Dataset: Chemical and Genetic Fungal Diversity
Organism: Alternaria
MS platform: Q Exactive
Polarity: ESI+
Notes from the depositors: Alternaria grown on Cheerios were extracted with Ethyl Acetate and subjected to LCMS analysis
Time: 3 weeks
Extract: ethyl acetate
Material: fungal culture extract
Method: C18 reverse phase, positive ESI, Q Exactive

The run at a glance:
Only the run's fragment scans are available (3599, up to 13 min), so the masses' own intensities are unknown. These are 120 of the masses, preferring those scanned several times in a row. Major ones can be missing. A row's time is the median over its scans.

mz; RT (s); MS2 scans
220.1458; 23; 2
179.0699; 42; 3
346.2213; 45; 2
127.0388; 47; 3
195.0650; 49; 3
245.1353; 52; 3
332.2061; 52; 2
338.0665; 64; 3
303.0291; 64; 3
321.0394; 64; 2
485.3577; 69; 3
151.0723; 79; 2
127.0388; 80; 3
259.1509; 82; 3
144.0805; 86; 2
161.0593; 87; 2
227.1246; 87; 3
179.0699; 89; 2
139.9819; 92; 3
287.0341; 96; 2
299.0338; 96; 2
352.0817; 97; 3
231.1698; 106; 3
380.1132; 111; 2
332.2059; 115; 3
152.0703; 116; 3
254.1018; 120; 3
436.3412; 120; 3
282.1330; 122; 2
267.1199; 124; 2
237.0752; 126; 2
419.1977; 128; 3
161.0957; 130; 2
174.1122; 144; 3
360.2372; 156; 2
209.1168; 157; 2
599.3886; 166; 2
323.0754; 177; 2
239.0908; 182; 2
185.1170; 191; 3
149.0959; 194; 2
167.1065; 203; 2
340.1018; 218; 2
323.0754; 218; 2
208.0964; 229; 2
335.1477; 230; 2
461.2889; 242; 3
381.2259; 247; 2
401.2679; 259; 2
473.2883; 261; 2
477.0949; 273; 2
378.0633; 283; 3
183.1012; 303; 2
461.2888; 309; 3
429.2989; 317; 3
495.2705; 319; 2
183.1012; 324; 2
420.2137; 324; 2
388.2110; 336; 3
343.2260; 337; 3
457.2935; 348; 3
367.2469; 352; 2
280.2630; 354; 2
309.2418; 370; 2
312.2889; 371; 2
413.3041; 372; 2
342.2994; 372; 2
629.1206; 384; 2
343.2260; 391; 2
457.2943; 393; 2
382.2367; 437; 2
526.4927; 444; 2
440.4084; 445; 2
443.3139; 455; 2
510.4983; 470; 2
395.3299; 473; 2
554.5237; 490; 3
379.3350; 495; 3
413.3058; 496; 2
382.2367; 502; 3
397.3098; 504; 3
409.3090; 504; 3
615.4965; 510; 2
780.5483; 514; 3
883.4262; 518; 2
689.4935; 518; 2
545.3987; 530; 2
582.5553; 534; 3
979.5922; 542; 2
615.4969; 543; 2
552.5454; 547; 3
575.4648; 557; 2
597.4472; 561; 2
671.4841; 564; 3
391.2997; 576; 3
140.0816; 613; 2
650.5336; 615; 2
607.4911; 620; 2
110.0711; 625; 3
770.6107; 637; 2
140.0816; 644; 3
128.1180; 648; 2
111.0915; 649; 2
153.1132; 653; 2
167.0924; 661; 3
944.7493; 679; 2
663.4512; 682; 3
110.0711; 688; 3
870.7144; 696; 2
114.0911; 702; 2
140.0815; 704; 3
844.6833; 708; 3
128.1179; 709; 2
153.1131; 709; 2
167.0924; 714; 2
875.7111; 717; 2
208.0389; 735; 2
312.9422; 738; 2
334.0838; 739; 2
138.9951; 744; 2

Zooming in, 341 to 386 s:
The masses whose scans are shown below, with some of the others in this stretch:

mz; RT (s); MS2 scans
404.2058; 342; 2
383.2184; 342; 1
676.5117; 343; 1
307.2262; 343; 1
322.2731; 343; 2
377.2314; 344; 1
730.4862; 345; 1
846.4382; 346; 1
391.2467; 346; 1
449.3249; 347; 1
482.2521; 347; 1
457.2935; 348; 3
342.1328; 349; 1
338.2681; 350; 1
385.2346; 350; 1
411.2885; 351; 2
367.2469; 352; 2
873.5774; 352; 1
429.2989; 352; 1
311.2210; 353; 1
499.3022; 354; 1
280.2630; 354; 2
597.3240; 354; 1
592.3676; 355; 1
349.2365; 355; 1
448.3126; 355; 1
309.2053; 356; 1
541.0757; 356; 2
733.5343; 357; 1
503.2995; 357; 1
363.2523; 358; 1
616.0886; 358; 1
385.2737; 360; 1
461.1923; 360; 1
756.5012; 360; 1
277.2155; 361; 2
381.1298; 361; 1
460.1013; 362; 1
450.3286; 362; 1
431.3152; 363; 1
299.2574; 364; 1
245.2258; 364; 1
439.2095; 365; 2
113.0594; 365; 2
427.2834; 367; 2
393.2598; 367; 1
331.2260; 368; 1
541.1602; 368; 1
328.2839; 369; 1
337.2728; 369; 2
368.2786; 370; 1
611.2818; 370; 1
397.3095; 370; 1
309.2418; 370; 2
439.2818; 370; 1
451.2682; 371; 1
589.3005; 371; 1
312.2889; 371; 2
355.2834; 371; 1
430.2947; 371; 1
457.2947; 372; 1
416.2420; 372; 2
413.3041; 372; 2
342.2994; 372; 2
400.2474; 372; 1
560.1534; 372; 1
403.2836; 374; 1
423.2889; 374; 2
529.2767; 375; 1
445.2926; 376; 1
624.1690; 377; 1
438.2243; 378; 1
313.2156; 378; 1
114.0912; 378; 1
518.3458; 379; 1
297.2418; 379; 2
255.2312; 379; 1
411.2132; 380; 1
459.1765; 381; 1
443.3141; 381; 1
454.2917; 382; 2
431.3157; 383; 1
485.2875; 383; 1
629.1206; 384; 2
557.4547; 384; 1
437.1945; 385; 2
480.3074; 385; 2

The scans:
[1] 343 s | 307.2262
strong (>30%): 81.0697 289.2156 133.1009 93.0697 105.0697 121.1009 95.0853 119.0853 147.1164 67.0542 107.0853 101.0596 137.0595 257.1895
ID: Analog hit: FA 18:3 | [M+H-H2O]+ | delta +46.0055 | +CH2O2. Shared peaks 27, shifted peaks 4. Ion formula C19H31O3+. The scaffold is a hypothesis.
Peak formulas, by exact mass: 67.0542 C5H7+ | 81.0697 C6H9+ | 93.0697 C7H9+ | 95.0853 C7H11+ | 101.0596 C5H9O2+ | 105.0697 C8H9+ | 107.0853 C8H11+ | 119.0853 C9H11+ (loss of C10H20O3) | 133.1009 C10H13+ (loss of C9H18O3) | 137.0595 C8H9O2+ (loss of C11H22O) | 147.1164 C11H15+ (loss of C8H16O3) | 289.2156 C19H29O2+ (loss of H2O)

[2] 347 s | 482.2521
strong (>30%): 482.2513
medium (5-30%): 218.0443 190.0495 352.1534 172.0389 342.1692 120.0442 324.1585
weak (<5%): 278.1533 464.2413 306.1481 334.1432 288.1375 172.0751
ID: Best ion formula, uncertain: C28H36NO6+. Another ion of the same compound would help confirm this. Estimated probability 0.61.
Peak formulas, by exact mass: 120.0442 C7H6NO+ | 172.0389 C10H6NO2+ | 172.0751 C11H10NO+ | 190.0495 C10H8NO3+ | 218.0443 C11H8NO4+ | 278.1533 C19H20NO+ | 288.1375 C20H18NO+ (loss of C8H18O5) | 306.1481 C20H20NO2+ (loss of C8H16O4) | 324.1585 C20H22NO3+ (loss of C8H14O3) | 334.1432 C21H20NO3+ (loss of C7H16O3) | 342.1692 C20H24NO4+ (loss of C8H12O2) | 352.1534 C21H22NO4+ (loss of C7H14O2) | 464.2413 C28H34NO5+ (loss of H2O) | 482.2513 precursor

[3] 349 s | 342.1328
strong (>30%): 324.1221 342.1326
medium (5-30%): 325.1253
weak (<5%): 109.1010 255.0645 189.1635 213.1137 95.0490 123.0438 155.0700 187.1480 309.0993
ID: Likely formula C19H19NO5 ([M+H]+, ion C19H20NO5+). Estimated probability 0.91.
Peak formulas, by exact mass: 324.1221 C19H18NO4+ (loss of H2O) | 342.1326 precursor

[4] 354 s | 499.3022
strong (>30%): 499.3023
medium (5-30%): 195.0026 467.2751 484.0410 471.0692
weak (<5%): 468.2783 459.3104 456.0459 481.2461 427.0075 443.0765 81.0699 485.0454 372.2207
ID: The ion is C28H44NaO6+. A better scan would help confirm this.

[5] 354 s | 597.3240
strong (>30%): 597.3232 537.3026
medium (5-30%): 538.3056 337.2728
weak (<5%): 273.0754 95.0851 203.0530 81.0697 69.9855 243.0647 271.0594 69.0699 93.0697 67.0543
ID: Likely formula C29H50O11 ([M+Na]+, ion C29H50NaO11+). Estimated probability 0.97.
Peak formulas, by exact mass: 273.0754 C15H13O5+ | 337.2728 C21H37O3+ | 537.3026 C27H46NaO9+ (loss of C2H4O2) | 597.3232 precursor

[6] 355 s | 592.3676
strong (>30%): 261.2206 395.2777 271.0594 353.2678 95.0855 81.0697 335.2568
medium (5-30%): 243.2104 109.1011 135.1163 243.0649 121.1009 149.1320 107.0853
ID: Appears at about the same time as scan 5, and the two masses fit one molecule, C29H50O11, as [M+Na]+ there and [M+NH4]+ here. So this ion is probably C29H54NO11+.
Peak formulas, by exact mass: 81.0697 C6H9+ | 95.0855 C7H11+ | 107.0853 C8H11+ | 109.1011 C8H13+ | 135.1163 C10H15+ | 149.1320 C11H17+ | 243.0649 C14H11O4+ | 243.2104 C18H27+ | 261.2206 C18H29O+ | 271.0594 C15H11O5+ | 335.2568 C21H35O3+ | 353.2678 C21H37O4+ | 395.2777 C23H39O5+ (loss of C6H15NO6)

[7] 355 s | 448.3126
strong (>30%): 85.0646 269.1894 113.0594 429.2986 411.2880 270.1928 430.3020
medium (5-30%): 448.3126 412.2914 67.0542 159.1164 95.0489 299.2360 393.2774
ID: Best ion formula, uncertain: C27H43O5+. What was isolated is the M+1 isotope of that ion. Estimated probability 0.76.

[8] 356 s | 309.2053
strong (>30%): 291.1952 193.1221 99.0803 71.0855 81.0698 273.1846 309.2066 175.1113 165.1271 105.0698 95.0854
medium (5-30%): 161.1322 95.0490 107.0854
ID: Tentatively the lipid FA 18:4;O2 (C18H28O4, [M+H]+). Estimated probability 0.66.
Peak formulas, by exact mass: 71.0855 C5H11+ | 81.0698 C6H9+ | 95.0490 C6H7O+ | 95.0854 C7H11+ | 99.0803 C6H11O+ | 105.0698 C8H9+ | 107.0854 C8H11+ | 161.1322 C12H17+ (loss of C6H12O4) | 165.1271 C11H17O+ (loss of C7H12O3) | 175.1113 C12H15O+ (loss of C6H14O3) | 193.1221 C12H17O2+ (loss of C6H12O2) | 273.1846 C18H25O2+ (loss of 2 H2O) | 291.1952 C18H27O3+ (loss of H2O) | 309.2066 precursor

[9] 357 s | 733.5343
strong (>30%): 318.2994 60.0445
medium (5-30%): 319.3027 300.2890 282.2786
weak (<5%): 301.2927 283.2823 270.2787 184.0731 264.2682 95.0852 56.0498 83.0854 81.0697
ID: Fragments with one fitting formula: 60.0445 C2H6NO+. Candidate ion formulas, none certain: C42H73N2O8+ 0.26. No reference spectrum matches.

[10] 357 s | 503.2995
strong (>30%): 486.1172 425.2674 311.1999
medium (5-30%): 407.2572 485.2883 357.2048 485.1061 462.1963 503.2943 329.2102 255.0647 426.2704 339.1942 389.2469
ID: Likely formula C29H42O7 ([M+H]+, ion C29H43O7+). Estimated probability 0.72.
Peak formulas, by exact mass: 255.0647 C15H11O4+ | 311.1999 C21H27O2+ (loss of C8H16O5) | 329.2102 C21H29O3+ (loss of C8H14O4) | 339.1942 C22H27O3+ (loss of C7H16O4) | 357.2048 C22H29O4+ (loss of C7H14O3) | 389.2469 C27H33O2+ | 407.2572 C27H35O3+ | 425.2674 C27H37O4+ (loss of C2H6O3) | 485.2883 C29H41O6+ (loss of H2O) | 503.2943 precursor

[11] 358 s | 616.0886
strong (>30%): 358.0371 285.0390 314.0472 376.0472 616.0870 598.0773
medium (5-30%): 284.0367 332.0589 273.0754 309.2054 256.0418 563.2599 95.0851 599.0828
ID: Mass differences fit H2O to 598.0773. Fragments with one fitting formula: 95.0851 C7H11+. Candidate ion formulas, none certain: C29H23NNaO11S+ 0.25. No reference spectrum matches.

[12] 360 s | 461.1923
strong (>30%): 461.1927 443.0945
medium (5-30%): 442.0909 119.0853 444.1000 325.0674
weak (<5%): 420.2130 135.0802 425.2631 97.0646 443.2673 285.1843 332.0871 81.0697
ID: Best ion formula, uncertain: C26H30NaO6+. A better scan would help confirm this.

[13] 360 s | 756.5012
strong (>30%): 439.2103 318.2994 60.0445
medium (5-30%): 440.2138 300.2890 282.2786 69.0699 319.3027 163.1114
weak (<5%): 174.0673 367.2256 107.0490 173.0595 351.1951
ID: Fragments with one fitting formula: 163.1114 C11H15O+, 69.0699 C5H9+, 60.0445 C2H6NO+. No confident formula. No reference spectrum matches.

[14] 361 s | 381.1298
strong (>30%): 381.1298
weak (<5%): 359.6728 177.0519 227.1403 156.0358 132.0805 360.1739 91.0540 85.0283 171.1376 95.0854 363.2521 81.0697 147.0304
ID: Likely formula C20H22O6 ([M+Na]+, ion C20H22NaO6+).

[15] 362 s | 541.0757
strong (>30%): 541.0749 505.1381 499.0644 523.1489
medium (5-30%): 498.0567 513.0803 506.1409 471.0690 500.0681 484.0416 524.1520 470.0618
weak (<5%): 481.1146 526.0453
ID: Likely formula C29H16O11 ([M+H]+, ion C29H17O11+).

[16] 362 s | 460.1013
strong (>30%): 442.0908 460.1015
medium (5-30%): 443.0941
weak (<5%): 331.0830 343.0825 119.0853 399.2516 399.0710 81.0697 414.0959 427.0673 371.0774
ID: Best ion formula, uncertain: C25H18NO8+. Estimated probability 0.66.
Possible structures for C25H17NO8 [M+H]+ (probability): COc1cc2oc3c(O)c4c(c(O)c3c(=O)c2cc1O)-c1c(cc2cc[nH]c(=O)c2c1O)CC4 (in silico) 10% | none of these 90%
Peak formulas, by exact mass: 442.0908 C25H16NO7+ (loss of H2O) | 460.1015 precursor

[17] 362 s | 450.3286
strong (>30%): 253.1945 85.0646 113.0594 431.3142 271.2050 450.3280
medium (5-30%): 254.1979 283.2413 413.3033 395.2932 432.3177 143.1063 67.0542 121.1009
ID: Fragments with one fitting formula: 143.1063 C8H15O2+, 113.0594 C6H9O2+, 85.0646 C5H9O+, 67.0542 C5H7+. No confident formula. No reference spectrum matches.

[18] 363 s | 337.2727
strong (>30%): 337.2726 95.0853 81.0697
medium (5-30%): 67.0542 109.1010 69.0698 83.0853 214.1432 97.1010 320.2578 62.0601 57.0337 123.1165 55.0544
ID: Tentatively the lipid MG 18:2 (C21H38O4, [M+H-H2O]+). Estimated probability 0.69.
Peak formulas, by exact mass: 55.0544 C4H7+ | 57.0337 C3H5O+ | 67.0542 C5H7+ | 69.0698 C5H9+ | 81.0697 C6H9+ | 83.0853 C6H11+ | 95.0853 C7H11+ | 97.1010 C7H13+ | 109.1010 C8H13+ | 123.1165 C9H15+ | 337.2726 precursor

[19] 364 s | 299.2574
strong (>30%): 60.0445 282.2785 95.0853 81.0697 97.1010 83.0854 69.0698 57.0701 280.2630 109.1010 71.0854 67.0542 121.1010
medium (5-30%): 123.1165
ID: Likely formula C18H34O3 ([M+H]+, ion C18H35O3+). Estimated probability 0.74.
Possible structures for C18H34O3 [M+H]+ (probability): FA 18:1+1O, CCCCCCCCC1OC1CCCCCCCC(=O)O 8% | none of these 92%
Peak formulas, by exact mass: 57.0701 C4H9+ | 67.0542 C5H7+ | 69.0698 C5H9+ | 71.0854 C5H11+ | 81.0697 C6H9+ | 83.0854 C6H11+ | 95.0853 C7H11+ | 97.1010 C7H13+ | 109.1010 C8H13+ (loss of C10H22O3) | 123.1165 C9H15+ (loss of C9H20O3)

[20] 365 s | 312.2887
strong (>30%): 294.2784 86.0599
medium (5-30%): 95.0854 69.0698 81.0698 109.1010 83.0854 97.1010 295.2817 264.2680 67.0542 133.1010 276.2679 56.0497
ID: Tentatively the lipid SPB 19:2;O2 (C19H37NO2, [M+H]+). Estimated probability 0.88.
Peak formulas, by exact mass: 56.0497 C3H6N+ | 67.0542 C5H7+ | 69.0698 C5H9+ | 81.0698 C6H9+ | 83.0854 C6H11+ | 86.0599 C4H8NO+ | 95.0854 C7H11+ | 97.1010 C7H13+ | 109.1010 C8H13+ | 133.1010 C10H13+ | 264.2680 C18H34N+ (loss of CH4O2) | 276.2679 C19H34N+ (loss of 2 H2O) | 294.2784 C19H36NO+ (loss of H2O)

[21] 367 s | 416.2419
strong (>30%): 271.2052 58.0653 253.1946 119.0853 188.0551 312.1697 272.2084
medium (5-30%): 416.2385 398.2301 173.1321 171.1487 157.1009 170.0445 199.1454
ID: Likely formula C24H33NO5 ([M+H]+, ion C24H34NO5+). A better scan would help confirm this. Estimated probability 0.76.
Peak formulas, by exact mass: 58.0653 C3H8N+ | 119.0853 C9H11+ | 157.1009 C12H13+ | 170.0445 C7H8NO4+ | 173.1321 C13H17+ | 188.0551 C7H10NO5+ | 253.1946 C19H25+ (loss of C5H9NO5) | 271.2052 C19H27O+ (loss of C5H7NO4) | 416.2385 precursor

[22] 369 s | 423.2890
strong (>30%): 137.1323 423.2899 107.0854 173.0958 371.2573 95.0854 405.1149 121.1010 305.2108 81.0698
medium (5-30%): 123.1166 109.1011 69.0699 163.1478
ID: Best ion formula, uncertain: C28H39O3+. Estimated probability 0.77.
Peak formulas, by exact mass: 69.0699 C5H9+ | 81.0698 C6H9+ | 95.0854 C7H11+ | 107.0854 C8H11+ | 109.1011 C8H13+ | 123.1166 C9H15+ | 137.1323 C10H17+ | 163.1478 C12H19+ | 173.0958 C12H13O+ | 305.2108 C19H29O3+ (loss of C9H10) | 371.2573 C24H35O3+ (loss of C4H4) | 423.2899 precursor

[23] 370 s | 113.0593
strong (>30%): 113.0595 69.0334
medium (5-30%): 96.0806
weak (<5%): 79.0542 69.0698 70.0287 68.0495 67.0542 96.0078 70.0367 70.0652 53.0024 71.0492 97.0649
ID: Tentatively (Hydroxyethyl)methacrylate, C=C(C)C(=O)OCCO (C6H10O3, [M+H-H2O]+). Estimated probability 0.67.
Possible structures for C6H10O3 [M+H-H2O]+ (probability): (Hydroxyethyl)methacrylate, C=C(C)C(=O)OCCO 67% | none of these 33%
Peak formulas, by exact mass: 67.0542 C5H7+ (loss of CH2O2) | 69.0334 C4H5O+ (loss of C2H4O) | 69.0698 C5H9+ (loss of CO2) | 113.0595 precursor

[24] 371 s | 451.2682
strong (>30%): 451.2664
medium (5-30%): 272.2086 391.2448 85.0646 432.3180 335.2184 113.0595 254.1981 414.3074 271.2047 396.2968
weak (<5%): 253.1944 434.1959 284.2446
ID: Best ion formula, uncertain: C25H39O7+. Another ion of the same compound would help confirm this.

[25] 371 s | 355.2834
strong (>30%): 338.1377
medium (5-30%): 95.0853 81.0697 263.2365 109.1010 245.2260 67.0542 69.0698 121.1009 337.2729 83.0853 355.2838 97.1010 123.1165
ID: The ion is C21H39O4+. Some main peaks are unassigned, so the spectrum may be mixed.

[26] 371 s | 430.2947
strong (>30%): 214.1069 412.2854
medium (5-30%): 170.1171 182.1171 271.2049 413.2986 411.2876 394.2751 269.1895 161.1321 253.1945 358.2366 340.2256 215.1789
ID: Likely CCC(C)c1c(O)c(C(=O)C2C3C(C)CC(C)CC3C=CC2C2(C)OC2C)c(O)n1C (C26H39NO4, [M+H]+). Estimated probability 0.70.
Possible structures for C26H39NO4 [M+H]+ (probability): CCC(C)c1c(O)c(C(=O)C2C3C(C)CC(C)CC3C=CC2C2(C)OC2C)c(O)n1C 70% | C=C(C(C)O)C1C=CC2CC(C)CC(C)C2C1C(O)=C1C(=O)C(C(C)CC)N(C)C1=O 8% | CC1=CC2CC(C)CC(C)C2C(C(=O)C2=C(O)C(C(C)C)N(C)C2=O)C1C1(C)OC1C 3% | none of these 19%
Peak formulas, by exact mass: 161.1321 C12H17+ | 170.1171 C9H16NO2+ | 182.1171 C10H16NO2+ | 214.1069 C10H16NO4+ | 215.1789 C16H23+ | 253.1945 C19H25+ (loss of C7H15NO4) | 269.1895 C19H25O+ (loss of C7H15NO3) | 271.2049 C19H27O+ (loss of C7H13NO3) | 340.2256 C22H30NO2+ (loss of C4H10O2) | 358.2366 C22H32NO3+ (loss of C4H8O)

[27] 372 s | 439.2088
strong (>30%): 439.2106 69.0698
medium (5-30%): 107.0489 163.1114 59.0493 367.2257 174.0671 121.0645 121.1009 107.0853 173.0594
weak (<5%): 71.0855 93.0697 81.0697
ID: Likely formula C26H30O6 ([M+H]+, ion C26H31O6+). A better scan would help confirm this. Estimated probability 0.74.
Peak formulas, by exact mass: 59.0493 C3H7O+ | 69.0698 C5H9+ | 71.0855 C5H11+ | 81.0697 C6H9+ | 93.0697 C7H9+ | 107.0489 C7H7O+ | 107.0853 C8H11+ | 121.0645 C8H9O+ | 163.1114 C11H15O+ | 173.0594 C11H9O2+ | 174.0671 C11H10O2+• | 367.2257 C24H31O3+ (loss of C2O3) | 439.2106 precursor

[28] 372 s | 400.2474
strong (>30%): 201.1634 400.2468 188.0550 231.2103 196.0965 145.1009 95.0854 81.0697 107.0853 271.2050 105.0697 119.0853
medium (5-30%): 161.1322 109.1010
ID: Likely Altersetin, CC=CC=CC1C=CC2CC(C)CCC2C1(C)C(O)=C1C(=O)NC(C(C)O)C1=O (C24H33NO4, [M+H]+). Estimated probability 0.78. Likely class: Pyrrolines.
Possible structures for C24H33NO4 [M+H]+ (probability): Altersetin, CC=CC=CC1C=CC2CC(C)CCC2C1(C)C(O)=C1C(=O)NC(C(C)O)C1=O 78% | CC=CC=CC1C=CC2CC(C)CCC2C1(C)C(O)=C1C(=O)C(CO)N(C)C1=O 10% | none of these 12%
Peak formulas, by exact mass: 81.0697 C6H9+ | 95.0854 C7H11+ | 105.0697 C8H9+ | 107.0853 C8H11+ | 109.1010 C8H13+ | 119.0853 C9H11+ | 145.1009 C11H13+ | 161.1322 C12H17+ | 196.0965 C10H14NO3+ | 201.1634 C15H21+ (loss of C9H13NO4) | 231.2103 C17H27+ (loss of C7H7NO4) | 271.2050 C19H27O+ (loss of C5H7NO3) | 400.2468 precursor

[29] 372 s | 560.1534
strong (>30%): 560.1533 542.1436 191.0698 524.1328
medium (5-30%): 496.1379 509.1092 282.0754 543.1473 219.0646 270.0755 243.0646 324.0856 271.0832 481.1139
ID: Tentatively COc1cc(O)c2c(c1)C1=CC3=Nc4cc(C)c(-c5cc(OC)cc(O)c5C(=O)O)cc4OC3(O)CC1(C)OC2=O or a related isomer (C30H25NO10, [M+H]+). Estimated probability 0.52. Likely class: Benzoxazines.
Possible structures for C30H25NO10 [M+H]+ (probability): COc1cc(O)c2c(c1)C1=CC3=Nc4cc(C)c(-c5cc(OC)cc(O)c5C(=O)O)cc4OC3(O)CC1(C)OC2=O 41% | none of these 59%
Peak formulas, by exact mass: 191.0698 C11H11O3+ | 219.0646 C12H11O4+ | 243.0646 C14H11O4+ | 270.0755 C15H12NO4+ | 282.0754 C16H12NO4+ | 324.0856 C18H14NO5+ | 496.1379 C29H22NO7+ (loss of CH2O2 + H2O) | 509.1092 C29H19NO8+• | 524.1328 C30H22NO8+ (loss of 2 H2O) | 542.1436 C30H24NO9+ (loss of H2O) | 560.1533 precursor

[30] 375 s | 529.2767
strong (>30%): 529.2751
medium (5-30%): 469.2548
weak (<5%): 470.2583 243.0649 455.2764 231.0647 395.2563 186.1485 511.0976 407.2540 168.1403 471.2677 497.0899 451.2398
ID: Likely formula C28H42O8 ([M+Na]+, ion C28H42NaO8+). Estimated probability 0.88.
Peak formulas, by exact mass: 231.0647 C13H11O4+ | 243.0649 C14H11O4+ | 395.2563 C26H35O3+ | 455.2764 C26H40NaO5+ (loss of C2H2O3) | 469.2548 C26H38NaO6+ (loss of C2H4O2) | 529.2751 precursor

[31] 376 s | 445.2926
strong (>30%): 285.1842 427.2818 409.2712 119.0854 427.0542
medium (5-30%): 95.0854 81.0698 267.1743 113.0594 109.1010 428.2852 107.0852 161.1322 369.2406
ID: Mass differences fit H2O to 427.2818, 2 H2O to 409.2712. Fragments with one fitting formula: 161.1322 C12H17+, 119.0854 C9H11+, 113.0594 C6H9O2+, 109.1010 C8H13+, 107.0852 C8H11+, 95.0854 C7H11+, 81.0698 C6H9+. No confident formula. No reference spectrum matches.

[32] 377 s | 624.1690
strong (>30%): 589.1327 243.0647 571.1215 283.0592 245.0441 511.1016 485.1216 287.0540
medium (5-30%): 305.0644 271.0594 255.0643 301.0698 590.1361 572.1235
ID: Likely formula C31H26O13 ([M+NH4]+, ion C31H30NO13+). Estimated probability 0.96.
Peak formulas, by exact mass: 243.0647 C14H11O4+ | 245.0441 C13H9O5+ | 255.0643 C15H11O4+ | 271.0594 C15H11O5+ | 283.0592 C16H11O5+ | 287.0540 C15H11O6+ | 301.0698 C16H13O6+ | 305.0644 C15H13O7+ | 485.1216 C28H21O8+ (loss of C3H9NO5) | 511.1016 C29H19O9+ | 571.1215 C31H23O11+ (loss of 2 H2O + NH3) | 589.1327 C31H25O12+ (loss of H2O + NH3)

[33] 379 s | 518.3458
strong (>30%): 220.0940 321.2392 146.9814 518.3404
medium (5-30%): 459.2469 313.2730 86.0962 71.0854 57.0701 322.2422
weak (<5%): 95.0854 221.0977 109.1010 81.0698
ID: Fragments with one fitting formula: 86.0962 C5H12N+, 71.0854 C5H11+, 57.0701 C4H9+. Often a marker: 86.0962 (leucine or isoleucine immonium); isomers are possible. No confident formula. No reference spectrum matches.

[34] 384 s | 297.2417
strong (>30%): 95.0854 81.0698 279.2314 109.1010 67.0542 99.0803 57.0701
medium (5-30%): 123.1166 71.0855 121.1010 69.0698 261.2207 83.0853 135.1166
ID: The ion is C18H33O3+. Estimated probability 1.00.
Peak formulas, by exact mass: 57.0701 C4H9+ | 67.0542 C5H7+ | 69.0698 C5H9+ | 71.0855 C5H11+ | 81.0698 C6H9+ | 83.0853 C6H11+ | 95.0854 C7H11+ | 99.0803 C6H11O+ (loss of C12H22O2) | 109.1010 C8H13+ (loss of C10H20O3) | 123.1166 C9H15+ (loss of C9H18O3) | 135.1166 C10H15+ (loss of C8H18O3) | 261.2207 C18H29O+ (loss of 2 H2O) | 279.2314 C18H31O2+ (loss of H2O)

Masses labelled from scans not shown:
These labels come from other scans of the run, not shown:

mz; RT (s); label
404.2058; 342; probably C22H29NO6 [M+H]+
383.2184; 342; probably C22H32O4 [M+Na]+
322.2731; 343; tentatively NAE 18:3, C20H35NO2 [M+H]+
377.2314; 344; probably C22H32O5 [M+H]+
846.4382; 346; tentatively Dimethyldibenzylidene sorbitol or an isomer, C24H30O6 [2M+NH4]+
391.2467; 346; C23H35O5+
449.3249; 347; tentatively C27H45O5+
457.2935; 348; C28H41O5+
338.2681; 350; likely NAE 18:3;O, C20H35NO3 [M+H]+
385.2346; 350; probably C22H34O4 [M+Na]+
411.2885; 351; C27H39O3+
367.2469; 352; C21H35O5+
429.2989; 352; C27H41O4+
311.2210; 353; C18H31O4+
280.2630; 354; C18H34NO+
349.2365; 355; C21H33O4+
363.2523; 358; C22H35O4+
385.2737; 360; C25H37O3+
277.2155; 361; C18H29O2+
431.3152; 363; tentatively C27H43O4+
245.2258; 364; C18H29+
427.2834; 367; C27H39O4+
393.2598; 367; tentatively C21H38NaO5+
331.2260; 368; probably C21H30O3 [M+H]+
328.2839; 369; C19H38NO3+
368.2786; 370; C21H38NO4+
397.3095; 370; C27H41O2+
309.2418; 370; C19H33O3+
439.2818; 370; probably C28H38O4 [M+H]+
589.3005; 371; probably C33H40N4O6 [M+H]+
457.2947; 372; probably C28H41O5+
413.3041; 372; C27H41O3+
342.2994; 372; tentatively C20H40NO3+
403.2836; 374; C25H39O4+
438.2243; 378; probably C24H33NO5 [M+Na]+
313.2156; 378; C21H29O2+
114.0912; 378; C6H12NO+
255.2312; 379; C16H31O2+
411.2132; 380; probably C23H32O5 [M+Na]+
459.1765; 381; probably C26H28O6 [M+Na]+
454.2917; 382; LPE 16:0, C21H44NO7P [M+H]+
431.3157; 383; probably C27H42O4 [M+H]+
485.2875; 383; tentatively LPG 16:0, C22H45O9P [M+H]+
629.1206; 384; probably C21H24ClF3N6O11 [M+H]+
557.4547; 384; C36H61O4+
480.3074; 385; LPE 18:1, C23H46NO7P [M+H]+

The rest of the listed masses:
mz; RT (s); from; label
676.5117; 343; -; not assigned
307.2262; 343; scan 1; C19H31O3+
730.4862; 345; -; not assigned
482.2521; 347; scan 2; tentatively C28H36NO6+
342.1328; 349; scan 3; probably C19H19NO5 [M+H]+
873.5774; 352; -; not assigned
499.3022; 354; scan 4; probably C28H44NaO6+
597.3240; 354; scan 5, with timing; probably [M+Na]+ of the molecule that gives 592.3676 (C29H50O11)
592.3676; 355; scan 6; probably C29H50O11 [M+NH4]+
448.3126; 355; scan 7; perhaps an isotope peak of C27H43O5+
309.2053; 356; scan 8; tentatively FA 18:4;O2, C18H28O4 [M+H]+
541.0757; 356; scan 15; probably C29H16O11 [M+H]+
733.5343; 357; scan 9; not assigned
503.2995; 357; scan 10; probably C29H42O7 [M+H]+
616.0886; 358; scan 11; not assigned
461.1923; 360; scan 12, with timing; probably [M+Na]+ of the molecule that gives 439.2095 (C26H30O6)
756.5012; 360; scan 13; not assigned
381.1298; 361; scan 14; probably C20H22O6 [M+Na]+
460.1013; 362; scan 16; tentatively C25H18NO8+
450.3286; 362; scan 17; not assigned
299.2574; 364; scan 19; probably C18H34O3 [M+H]+
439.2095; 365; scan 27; probably C26H30O6 [M+H]+
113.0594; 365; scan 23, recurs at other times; tentatively (Hydroxyethyl)methacrylate, C6H10O3 [M+H-H2O]+, usually a lab contaminant (perhaps background, or a peak's tail)
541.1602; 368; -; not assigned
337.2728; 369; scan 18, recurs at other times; tentatively MG 18:2, C21H38O4 [M+H-H2O]+ (perhaps background, or a peak's tail)
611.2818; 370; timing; probably [M+Na]+ of the molecule that gives 589.3005 (C33H40N4O6)
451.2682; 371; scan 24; tentatively C25H39O7+
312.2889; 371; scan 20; tentatively SPB 19:2;O2, C19H37NO2 [M+H]+
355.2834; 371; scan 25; probably C21H39O4+ (the spectrum may be mixed)
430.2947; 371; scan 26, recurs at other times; likely CCC(C)c1c(O)c(C(=O)C2C3C(C)CC(C)CC3C=CC2C2(C)OC2C)c(O)n1C, C26H39NO4 [M+H]+ (perhaps background, or a peak's tail)
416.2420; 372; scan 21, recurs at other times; probably C24H33NO5 [M+H]+ (perhaps background, or a peak's tail)
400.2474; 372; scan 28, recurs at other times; likely Altersetin, C24H33NO4 [M+H]+ (perhaps background, or a peak's tail)
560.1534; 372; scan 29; tentatively COc1cc(O)c2c(c1)C1=CC3=Nc4cc(C)c(-c5cc(OC)cc(O)c5C(=O)O)cc4OC3(O)CC1(C)OC2=O or an isomer, C30H25NO10 [M+H]+
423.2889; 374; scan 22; tentatively C28H39O3+
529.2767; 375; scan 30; probably C28H42O8 [M+Na]+
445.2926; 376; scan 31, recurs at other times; not assigned (perhaps background, or a peak's tail)
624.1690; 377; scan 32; probably C31H26O13 [M+NH4]+
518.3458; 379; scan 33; not assigned
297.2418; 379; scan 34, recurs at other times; C18H33O3+ (perhaps background, or a peak's tail)
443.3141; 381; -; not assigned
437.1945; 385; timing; probably [M+H]+ of the molecule that gives 459.1765 (C26H28O6)

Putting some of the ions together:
- At 355 s, 2 masses probably come from one molecule, C29H50O11: 592.3676 [M+NH4]+ and 597.3240 [M+Na]+.
- At 365 s, 2 masses probably come from one molecule, C26H30O6: 439.2095 [M+H]+ and 461.1923 [M+Na]+.
- At 371 s, 2 masses probably come from one molecule, C33H40N4O6: 589.3005 [M+H]+ and 611.2818 [M+Na]+.
- At 381 s, 2 masses probably come from one molecule, C26H28O6: 459.1765 [M+Na]+ and 437.1945 [M+H]+.